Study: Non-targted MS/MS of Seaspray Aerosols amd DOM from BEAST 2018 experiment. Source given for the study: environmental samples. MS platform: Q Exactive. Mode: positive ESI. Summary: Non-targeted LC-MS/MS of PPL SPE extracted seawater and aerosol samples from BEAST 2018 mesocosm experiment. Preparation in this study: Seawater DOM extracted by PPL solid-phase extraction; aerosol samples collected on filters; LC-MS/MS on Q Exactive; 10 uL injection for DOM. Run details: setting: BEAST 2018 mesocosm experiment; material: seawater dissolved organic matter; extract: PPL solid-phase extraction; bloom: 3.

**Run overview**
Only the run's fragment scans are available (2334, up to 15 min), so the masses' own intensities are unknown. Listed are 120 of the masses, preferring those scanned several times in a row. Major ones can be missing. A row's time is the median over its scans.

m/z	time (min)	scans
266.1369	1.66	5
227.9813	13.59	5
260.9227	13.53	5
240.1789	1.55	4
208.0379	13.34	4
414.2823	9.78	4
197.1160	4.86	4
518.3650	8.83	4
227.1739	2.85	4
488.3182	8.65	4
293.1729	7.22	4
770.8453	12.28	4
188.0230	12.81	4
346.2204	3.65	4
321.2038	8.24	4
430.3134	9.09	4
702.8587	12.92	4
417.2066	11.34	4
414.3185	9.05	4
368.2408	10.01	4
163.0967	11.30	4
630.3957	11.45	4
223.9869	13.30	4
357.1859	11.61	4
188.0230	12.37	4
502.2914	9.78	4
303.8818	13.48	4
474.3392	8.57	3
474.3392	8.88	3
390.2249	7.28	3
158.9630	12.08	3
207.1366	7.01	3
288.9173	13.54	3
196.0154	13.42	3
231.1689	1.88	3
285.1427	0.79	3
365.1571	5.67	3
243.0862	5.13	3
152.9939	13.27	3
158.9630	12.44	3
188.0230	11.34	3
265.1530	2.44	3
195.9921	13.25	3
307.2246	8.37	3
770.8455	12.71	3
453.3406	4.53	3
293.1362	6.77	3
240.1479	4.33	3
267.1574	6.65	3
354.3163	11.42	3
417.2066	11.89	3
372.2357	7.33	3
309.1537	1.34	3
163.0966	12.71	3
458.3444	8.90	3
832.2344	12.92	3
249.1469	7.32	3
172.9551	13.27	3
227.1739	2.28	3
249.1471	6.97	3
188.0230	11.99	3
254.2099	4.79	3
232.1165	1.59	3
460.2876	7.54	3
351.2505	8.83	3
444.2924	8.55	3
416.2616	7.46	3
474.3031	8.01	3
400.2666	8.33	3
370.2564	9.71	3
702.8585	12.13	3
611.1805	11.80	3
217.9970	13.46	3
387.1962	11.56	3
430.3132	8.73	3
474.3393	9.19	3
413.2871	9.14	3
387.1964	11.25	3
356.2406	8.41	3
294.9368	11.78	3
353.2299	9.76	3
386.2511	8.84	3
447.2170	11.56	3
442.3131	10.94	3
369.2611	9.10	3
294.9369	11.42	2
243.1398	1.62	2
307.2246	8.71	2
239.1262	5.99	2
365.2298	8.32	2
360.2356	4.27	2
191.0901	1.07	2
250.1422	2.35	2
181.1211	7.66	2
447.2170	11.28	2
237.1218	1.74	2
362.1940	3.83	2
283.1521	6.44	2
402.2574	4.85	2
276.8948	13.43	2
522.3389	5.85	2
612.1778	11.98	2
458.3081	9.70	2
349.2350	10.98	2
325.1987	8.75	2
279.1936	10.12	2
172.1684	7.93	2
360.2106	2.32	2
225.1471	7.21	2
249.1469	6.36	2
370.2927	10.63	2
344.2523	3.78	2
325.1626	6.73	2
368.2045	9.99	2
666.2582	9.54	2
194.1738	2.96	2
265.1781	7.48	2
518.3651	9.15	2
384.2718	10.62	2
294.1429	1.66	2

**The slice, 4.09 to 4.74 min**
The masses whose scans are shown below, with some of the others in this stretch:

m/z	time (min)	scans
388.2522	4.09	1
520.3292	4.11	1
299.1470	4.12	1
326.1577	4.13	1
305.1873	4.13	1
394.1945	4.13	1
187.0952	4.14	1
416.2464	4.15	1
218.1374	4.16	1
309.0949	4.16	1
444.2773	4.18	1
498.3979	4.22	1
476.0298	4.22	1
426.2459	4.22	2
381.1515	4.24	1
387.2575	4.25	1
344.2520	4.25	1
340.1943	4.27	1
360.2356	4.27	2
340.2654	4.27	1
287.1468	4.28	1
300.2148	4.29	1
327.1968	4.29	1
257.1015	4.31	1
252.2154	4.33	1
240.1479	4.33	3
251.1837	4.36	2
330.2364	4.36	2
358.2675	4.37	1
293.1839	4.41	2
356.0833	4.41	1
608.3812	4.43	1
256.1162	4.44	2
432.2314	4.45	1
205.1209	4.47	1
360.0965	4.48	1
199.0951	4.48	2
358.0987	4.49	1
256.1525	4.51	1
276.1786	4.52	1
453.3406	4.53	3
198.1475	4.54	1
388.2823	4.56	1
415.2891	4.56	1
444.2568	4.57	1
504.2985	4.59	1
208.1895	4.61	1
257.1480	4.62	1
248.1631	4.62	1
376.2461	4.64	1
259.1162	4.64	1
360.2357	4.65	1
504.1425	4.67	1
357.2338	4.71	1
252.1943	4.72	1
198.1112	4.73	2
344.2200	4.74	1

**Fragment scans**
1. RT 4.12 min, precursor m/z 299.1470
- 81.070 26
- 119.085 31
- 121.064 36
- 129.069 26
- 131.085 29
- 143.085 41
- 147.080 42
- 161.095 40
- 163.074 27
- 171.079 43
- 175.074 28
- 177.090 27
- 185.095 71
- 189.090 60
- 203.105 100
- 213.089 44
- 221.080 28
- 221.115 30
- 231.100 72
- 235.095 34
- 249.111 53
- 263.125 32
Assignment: C15H23O6+; most likely C15H22O6 as [M+H]+. No structure assigned. Estimated probability 0.97.

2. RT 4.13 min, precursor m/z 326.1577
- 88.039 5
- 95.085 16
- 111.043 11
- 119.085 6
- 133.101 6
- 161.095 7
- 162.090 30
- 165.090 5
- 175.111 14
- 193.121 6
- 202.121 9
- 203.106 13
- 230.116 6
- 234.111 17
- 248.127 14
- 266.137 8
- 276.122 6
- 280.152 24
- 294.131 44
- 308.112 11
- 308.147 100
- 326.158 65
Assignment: C16H24NO6+; most likely C16H23NO6 as [M+H]+. No structure assigned. Estimated probability 0.91.

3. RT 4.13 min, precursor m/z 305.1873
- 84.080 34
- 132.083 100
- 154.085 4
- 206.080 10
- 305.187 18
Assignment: Low-mass fragments fit 84.080 C5H10N+. Often a marker: 84.080 (lysine or pipecolate immonium); isomers are possible. Candidate ion formulas, none certain: C14H29N2O3S+ 0.31. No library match.

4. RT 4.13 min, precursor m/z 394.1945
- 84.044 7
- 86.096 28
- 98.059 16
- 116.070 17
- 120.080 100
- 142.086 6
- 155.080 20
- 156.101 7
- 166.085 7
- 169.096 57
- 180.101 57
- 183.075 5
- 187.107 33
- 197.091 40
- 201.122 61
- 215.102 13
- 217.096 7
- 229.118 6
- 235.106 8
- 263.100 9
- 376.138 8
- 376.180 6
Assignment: C19H28N3O6+; most likely C19H27N3O6 as [M+H]+. No structure assigned. Estimated probability 0.98.

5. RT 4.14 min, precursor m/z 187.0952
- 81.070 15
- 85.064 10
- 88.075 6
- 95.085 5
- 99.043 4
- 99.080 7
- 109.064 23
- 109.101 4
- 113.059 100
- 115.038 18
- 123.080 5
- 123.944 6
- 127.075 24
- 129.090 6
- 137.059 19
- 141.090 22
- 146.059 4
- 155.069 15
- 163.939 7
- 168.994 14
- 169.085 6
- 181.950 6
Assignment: Fragments: 127.075 C7H11O2+, 113.059 C6H9O2+, 109.064 C7H9O+. C9H15O4+; most likely C9H14O4 as [M+H]+. No structure assigned. Estimated probability 0.92.
Candidates for C9H14O4 [M+H]+, with the chance of each: methyl 3,6-dioxooctanoate, CCC(=O)CCC(=O)CC(=O)OC, p=0.06 | methyl 3,7-dioxooctanoate, COC(=O)CC(=O)CCCC(C)=O, p=0.06 | not listed, p=0.88

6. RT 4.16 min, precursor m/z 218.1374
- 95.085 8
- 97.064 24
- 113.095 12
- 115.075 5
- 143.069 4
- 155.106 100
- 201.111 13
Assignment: Fragment formulas: 155.106 C9H15O2+, 97.064 C6H9O+. Composition C10H20NO4+; not identified further. Estimated probability 1.00.

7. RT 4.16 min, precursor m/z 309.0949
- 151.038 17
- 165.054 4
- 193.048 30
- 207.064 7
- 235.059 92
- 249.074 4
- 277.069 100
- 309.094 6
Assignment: C15H17O7+; most likely C15H16O7 as [M+H]+. No structure assigned. Estimated probability 0.96.

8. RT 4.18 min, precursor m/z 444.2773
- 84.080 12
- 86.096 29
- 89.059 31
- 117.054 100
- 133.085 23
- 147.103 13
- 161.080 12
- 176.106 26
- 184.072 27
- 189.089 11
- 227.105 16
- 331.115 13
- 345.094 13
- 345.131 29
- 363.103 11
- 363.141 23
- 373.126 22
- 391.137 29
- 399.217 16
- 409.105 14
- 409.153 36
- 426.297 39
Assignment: Low-mass fragments fit 161.080 C7H13O4+, 133.085 C6H13O3+, 117.054 C5H9O3+, 89.059 C4H9O2+, 86.096 C5H12N+. Often a marker: 133.085 (polyethylene glycol unit), 89.059 (polyethylene glycol unit); isomers are possible. No formula scored well. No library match.

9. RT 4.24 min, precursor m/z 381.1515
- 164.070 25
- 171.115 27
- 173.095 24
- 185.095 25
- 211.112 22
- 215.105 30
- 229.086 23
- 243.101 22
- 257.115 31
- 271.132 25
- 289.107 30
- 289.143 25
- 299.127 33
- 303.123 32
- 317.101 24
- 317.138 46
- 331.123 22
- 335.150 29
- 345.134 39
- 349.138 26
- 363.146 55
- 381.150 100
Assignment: Composition C19H25O8+; not identified further. A better scan would help confirm this.

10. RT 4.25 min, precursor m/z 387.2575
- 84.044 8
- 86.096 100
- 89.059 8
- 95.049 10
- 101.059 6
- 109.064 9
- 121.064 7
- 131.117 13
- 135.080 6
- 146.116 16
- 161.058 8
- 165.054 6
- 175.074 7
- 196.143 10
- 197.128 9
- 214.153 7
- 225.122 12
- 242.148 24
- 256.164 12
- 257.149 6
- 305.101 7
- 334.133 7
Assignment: Tentative composition C18H35N4O5+. Estimated probability 0.57.

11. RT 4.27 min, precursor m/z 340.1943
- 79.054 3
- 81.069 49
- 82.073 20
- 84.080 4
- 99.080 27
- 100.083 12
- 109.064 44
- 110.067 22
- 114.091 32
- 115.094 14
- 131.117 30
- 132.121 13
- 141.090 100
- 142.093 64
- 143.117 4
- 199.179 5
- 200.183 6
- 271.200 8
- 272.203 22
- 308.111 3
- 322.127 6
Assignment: Low-mass fragments fit 141.090 C8H13O2+, 131.117 C6H15N2O+, 114.091 C6H12NO+, 109.064 C7H9O+, 81.069 C6H9+. No formula scored well. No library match.

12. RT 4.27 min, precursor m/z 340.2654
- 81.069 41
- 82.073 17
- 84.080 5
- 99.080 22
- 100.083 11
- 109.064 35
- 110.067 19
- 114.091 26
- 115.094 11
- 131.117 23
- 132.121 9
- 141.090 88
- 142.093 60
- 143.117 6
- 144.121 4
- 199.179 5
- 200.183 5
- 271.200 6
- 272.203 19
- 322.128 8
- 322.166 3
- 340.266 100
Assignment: Neutral losses: C5H8 to 272.203. Tentative composition C19H35N2O3+. What was isolated is the M+1 isotope of that ion. Estimated probability 0.75.

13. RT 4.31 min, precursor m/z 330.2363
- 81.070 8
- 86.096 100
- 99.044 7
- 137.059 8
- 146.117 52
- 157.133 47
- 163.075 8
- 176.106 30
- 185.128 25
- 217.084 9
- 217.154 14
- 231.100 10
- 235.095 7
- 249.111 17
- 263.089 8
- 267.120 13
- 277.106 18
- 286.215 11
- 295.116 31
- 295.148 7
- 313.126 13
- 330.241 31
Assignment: C16H32N3O4+; most likely C16H31N3O4 as [M+H]+. No structure assigned. Estimated probability 0.90. Likely class: Polypeptides. A better scan would help confirm this.

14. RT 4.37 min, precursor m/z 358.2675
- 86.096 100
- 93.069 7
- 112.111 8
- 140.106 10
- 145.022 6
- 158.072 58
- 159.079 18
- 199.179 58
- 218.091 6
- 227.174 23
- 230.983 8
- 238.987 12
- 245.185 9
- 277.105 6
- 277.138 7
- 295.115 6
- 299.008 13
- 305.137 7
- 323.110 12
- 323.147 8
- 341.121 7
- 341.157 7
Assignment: C18H36N3O4+; most likely C18H35N3O4 as [M+H]+. No structure assigned. A better scan would help confirm this. Estimated probability 0.91.
Candidates for C18H35N3O4 [M+H]+, with the chance of each: Leu-leu-leu, CC(C)CC(N)C(=O)NC(CC(C)C)C(=O)NC(CC(C)C)C(=O)O, p=0.13 | Ile-Ile-Ile, CCC(C)C(N)C(=O)NC(C(=O)NC(C(=O)O)C(C)CC)C(C)CC, p=0.03 | not listed, p=0.84

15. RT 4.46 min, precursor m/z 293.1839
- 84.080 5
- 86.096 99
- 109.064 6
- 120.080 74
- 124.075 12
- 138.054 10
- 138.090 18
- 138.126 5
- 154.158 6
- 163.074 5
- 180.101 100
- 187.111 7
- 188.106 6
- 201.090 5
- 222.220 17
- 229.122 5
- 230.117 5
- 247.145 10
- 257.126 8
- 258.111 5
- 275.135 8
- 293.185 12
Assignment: Tentatively COC(=O)C(Cc1ccccc1)NC(=O)C(N)CC(C)C or a related isomer (C16H24N2O3, [M+H]+). Estimated probability 0.52. Likely class: Carboxylic acids and derivatives.
Candidates for C16H24N2O3 [M+H]+, with the chance of each: COC(=O)C(Cc1ccccc1)NC(=O)C(N)CC(C)C, p=0.39 | not listed, p=0.61

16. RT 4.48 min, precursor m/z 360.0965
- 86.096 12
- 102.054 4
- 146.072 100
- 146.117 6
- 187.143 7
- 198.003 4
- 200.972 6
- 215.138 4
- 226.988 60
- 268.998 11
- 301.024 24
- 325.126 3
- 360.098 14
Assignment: Neutral losses: C3H9N to 301.024. Low-mass fragments fit 146.117 C7H16NO2+, 86.096 C5H12N+. No formula scored well. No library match.

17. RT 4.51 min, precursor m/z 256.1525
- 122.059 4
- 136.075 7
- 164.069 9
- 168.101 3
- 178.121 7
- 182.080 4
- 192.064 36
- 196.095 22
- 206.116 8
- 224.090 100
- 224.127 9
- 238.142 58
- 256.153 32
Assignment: Neutral losses: H2O to 238.142. Tentative composition C13H22NO4+. Another ion of the same compound would help confirm this. Much of the strong signal is not assigned to this ion.

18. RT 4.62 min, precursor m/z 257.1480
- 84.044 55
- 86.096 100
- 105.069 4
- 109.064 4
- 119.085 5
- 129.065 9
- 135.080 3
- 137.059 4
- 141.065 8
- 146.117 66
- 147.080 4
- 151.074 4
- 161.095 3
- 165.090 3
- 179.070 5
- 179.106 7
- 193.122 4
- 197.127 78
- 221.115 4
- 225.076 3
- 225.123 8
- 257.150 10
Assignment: Neutral losses: C2H4O2 to 197.127. Fragments: 197.127 C10H17N2O2+, 86.096 C5H12N+. C12H21N2O4+; most likely C12H20N2O4 as [M+H]+. No structure assigned. Estimated probability 0.82. Likely class: Carboxylic acids and derivatives.

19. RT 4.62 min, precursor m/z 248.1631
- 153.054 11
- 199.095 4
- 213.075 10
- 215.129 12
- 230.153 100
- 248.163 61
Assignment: Neutral losses: H2O to 230.153. C15H22NO2+; most likely C15H21NO2 as [M+H]+. No structure assigned. Estimated probability 0.80.

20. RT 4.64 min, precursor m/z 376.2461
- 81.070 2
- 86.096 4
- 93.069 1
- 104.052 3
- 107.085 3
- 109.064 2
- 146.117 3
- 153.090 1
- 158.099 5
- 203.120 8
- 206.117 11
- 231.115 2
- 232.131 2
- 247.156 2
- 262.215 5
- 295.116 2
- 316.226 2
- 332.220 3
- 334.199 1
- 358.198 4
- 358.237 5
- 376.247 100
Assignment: Neutral losses: H2O to 358.237, C3H6 to 334.199, C2H4O2 to 316.226. Peaks explained: 332.220 C20H30NO3+, 262.215 C17H28NO+, 206.117 C12H16NO2+, 86.096 C5H12N+. Tentative composition C22H34NO4+. Estimated probability 0.85.

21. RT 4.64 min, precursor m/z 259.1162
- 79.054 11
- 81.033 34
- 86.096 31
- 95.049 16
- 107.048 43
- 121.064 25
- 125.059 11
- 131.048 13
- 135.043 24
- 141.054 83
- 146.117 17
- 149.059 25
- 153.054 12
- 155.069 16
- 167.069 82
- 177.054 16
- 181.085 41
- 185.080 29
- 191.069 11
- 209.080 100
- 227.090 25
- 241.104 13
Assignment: Neutral losses: CH4O to 227.090, C6H12O6 to 79.054. Low-mass fragments fit 167.069 C9H11O3+, 141.054 C7H9O3+, 107.048 C7H7O+, 86.096 C5H12N+, 81.033 C5H5O+. Often a marker: 86.096 (leucine or isoleucine immonium); isomers are possible. No formula scored well. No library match.

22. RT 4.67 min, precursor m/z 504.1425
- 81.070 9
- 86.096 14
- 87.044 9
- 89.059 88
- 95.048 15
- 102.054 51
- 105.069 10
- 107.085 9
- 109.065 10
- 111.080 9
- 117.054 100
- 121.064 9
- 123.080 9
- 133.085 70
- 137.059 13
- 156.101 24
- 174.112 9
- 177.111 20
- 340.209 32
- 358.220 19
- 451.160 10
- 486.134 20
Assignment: Low-mass fragments fit 156.101 C8H14NO2+, 133.085 C6H13O3+, 117.054 C5H9O3+, 102.054 C4H8NO2+, 89.059 C4H9O2+. Often a marker: 133.085 (polyethylene glycol unit), 89.059 (polyethylene glycol unit); isomers are possible. No formula scored well. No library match.

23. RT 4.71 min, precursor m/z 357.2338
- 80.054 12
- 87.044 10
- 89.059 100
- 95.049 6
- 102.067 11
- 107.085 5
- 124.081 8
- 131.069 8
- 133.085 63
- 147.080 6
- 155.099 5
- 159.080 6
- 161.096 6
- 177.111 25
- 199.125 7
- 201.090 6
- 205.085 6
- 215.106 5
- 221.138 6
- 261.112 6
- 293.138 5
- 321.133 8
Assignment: Low-mass fragments fit 133.085 C6H13O3+, 131.069 C6H11O3+, 95.049 C6H7O+, 89.059 C4H9O2+, 87.044 C4H7O2+. Often a marker: 133.085 (polyethylene glycol unit), 89.059 (polyethylene glycol unit); isomers are possible. No formula scored well. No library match.

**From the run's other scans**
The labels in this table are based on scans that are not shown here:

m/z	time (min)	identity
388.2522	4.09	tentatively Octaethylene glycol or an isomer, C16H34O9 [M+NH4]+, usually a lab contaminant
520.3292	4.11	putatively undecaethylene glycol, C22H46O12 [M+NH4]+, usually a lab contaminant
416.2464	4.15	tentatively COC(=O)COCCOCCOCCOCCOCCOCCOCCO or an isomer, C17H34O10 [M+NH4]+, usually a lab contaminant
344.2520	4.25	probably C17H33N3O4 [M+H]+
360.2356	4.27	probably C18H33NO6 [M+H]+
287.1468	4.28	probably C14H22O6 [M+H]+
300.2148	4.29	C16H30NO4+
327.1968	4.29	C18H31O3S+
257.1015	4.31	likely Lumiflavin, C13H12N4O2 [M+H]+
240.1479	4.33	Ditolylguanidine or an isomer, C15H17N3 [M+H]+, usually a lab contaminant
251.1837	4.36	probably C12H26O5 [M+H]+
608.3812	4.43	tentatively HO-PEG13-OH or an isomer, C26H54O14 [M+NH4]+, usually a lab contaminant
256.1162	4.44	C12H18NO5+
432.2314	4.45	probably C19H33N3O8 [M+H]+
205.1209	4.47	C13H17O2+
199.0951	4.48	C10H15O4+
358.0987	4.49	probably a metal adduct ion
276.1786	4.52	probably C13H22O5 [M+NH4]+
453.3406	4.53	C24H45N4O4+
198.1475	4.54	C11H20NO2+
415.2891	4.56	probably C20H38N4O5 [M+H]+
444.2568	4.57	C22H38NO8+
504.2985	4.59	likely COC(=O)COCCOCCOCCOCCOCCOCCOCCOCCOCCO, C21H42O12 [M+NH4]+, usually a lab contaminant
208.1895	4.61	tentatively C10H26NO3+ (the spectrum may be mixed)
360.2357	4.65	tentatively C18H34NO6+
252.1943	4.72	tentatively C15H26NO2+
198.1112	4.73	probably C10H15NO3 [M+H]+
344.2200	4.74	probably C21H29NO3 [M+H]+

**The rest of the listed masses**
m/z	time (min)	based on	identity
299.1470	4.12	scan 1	probably C15H22O6 [M+H]+
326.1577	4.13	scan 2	probably C16H23NO6 [M+H]+
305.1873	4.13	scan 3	unassigned
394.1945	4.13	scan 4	probably C19H27N3O6 [M+H]+
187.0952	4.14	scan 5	probably C9H14O4 [M+H]+
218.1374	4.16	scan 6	C10H20NO4+
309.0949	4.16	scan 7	probably C15H16O7 [M+H]+
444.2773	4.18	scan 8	unassigned
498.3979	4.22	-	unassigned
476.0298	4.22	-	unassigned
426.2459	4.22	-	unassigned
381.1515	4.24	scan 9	probably C19H25O8+
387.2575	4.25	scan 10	tentatively C18H35N4O5+
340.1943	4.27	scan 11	unassigned
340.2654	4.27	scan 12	perhaps an isotope peak of C19H35N2O3+
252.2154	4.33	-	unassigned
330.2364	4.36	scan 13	probably C16H31N3O4 [M+H]+
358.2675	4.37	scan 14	probably C18H35N3O4 [M+H]+
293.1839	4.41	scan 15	tentatively COC(=O)C(Cc1ccccc1)NC(=O)C(N)CC(C)C or an isomer, C16H24N2O3 [M+H]+
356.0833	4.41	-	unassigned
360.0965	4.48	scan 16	unassigned
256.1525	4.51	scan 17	tentatively C13H22NO4+ (the spectrum may be mixed)
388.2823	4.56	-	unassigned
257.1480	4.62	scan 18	probably C12H20N2O4 [M+H]+
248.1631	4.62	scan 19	probably C15H21NO2 [M+H]+
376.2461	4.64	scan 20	tentatively C22H34NO4+
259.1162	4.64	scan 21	unassigned
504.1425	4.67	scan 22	unassigned
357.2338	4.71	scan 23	unassigned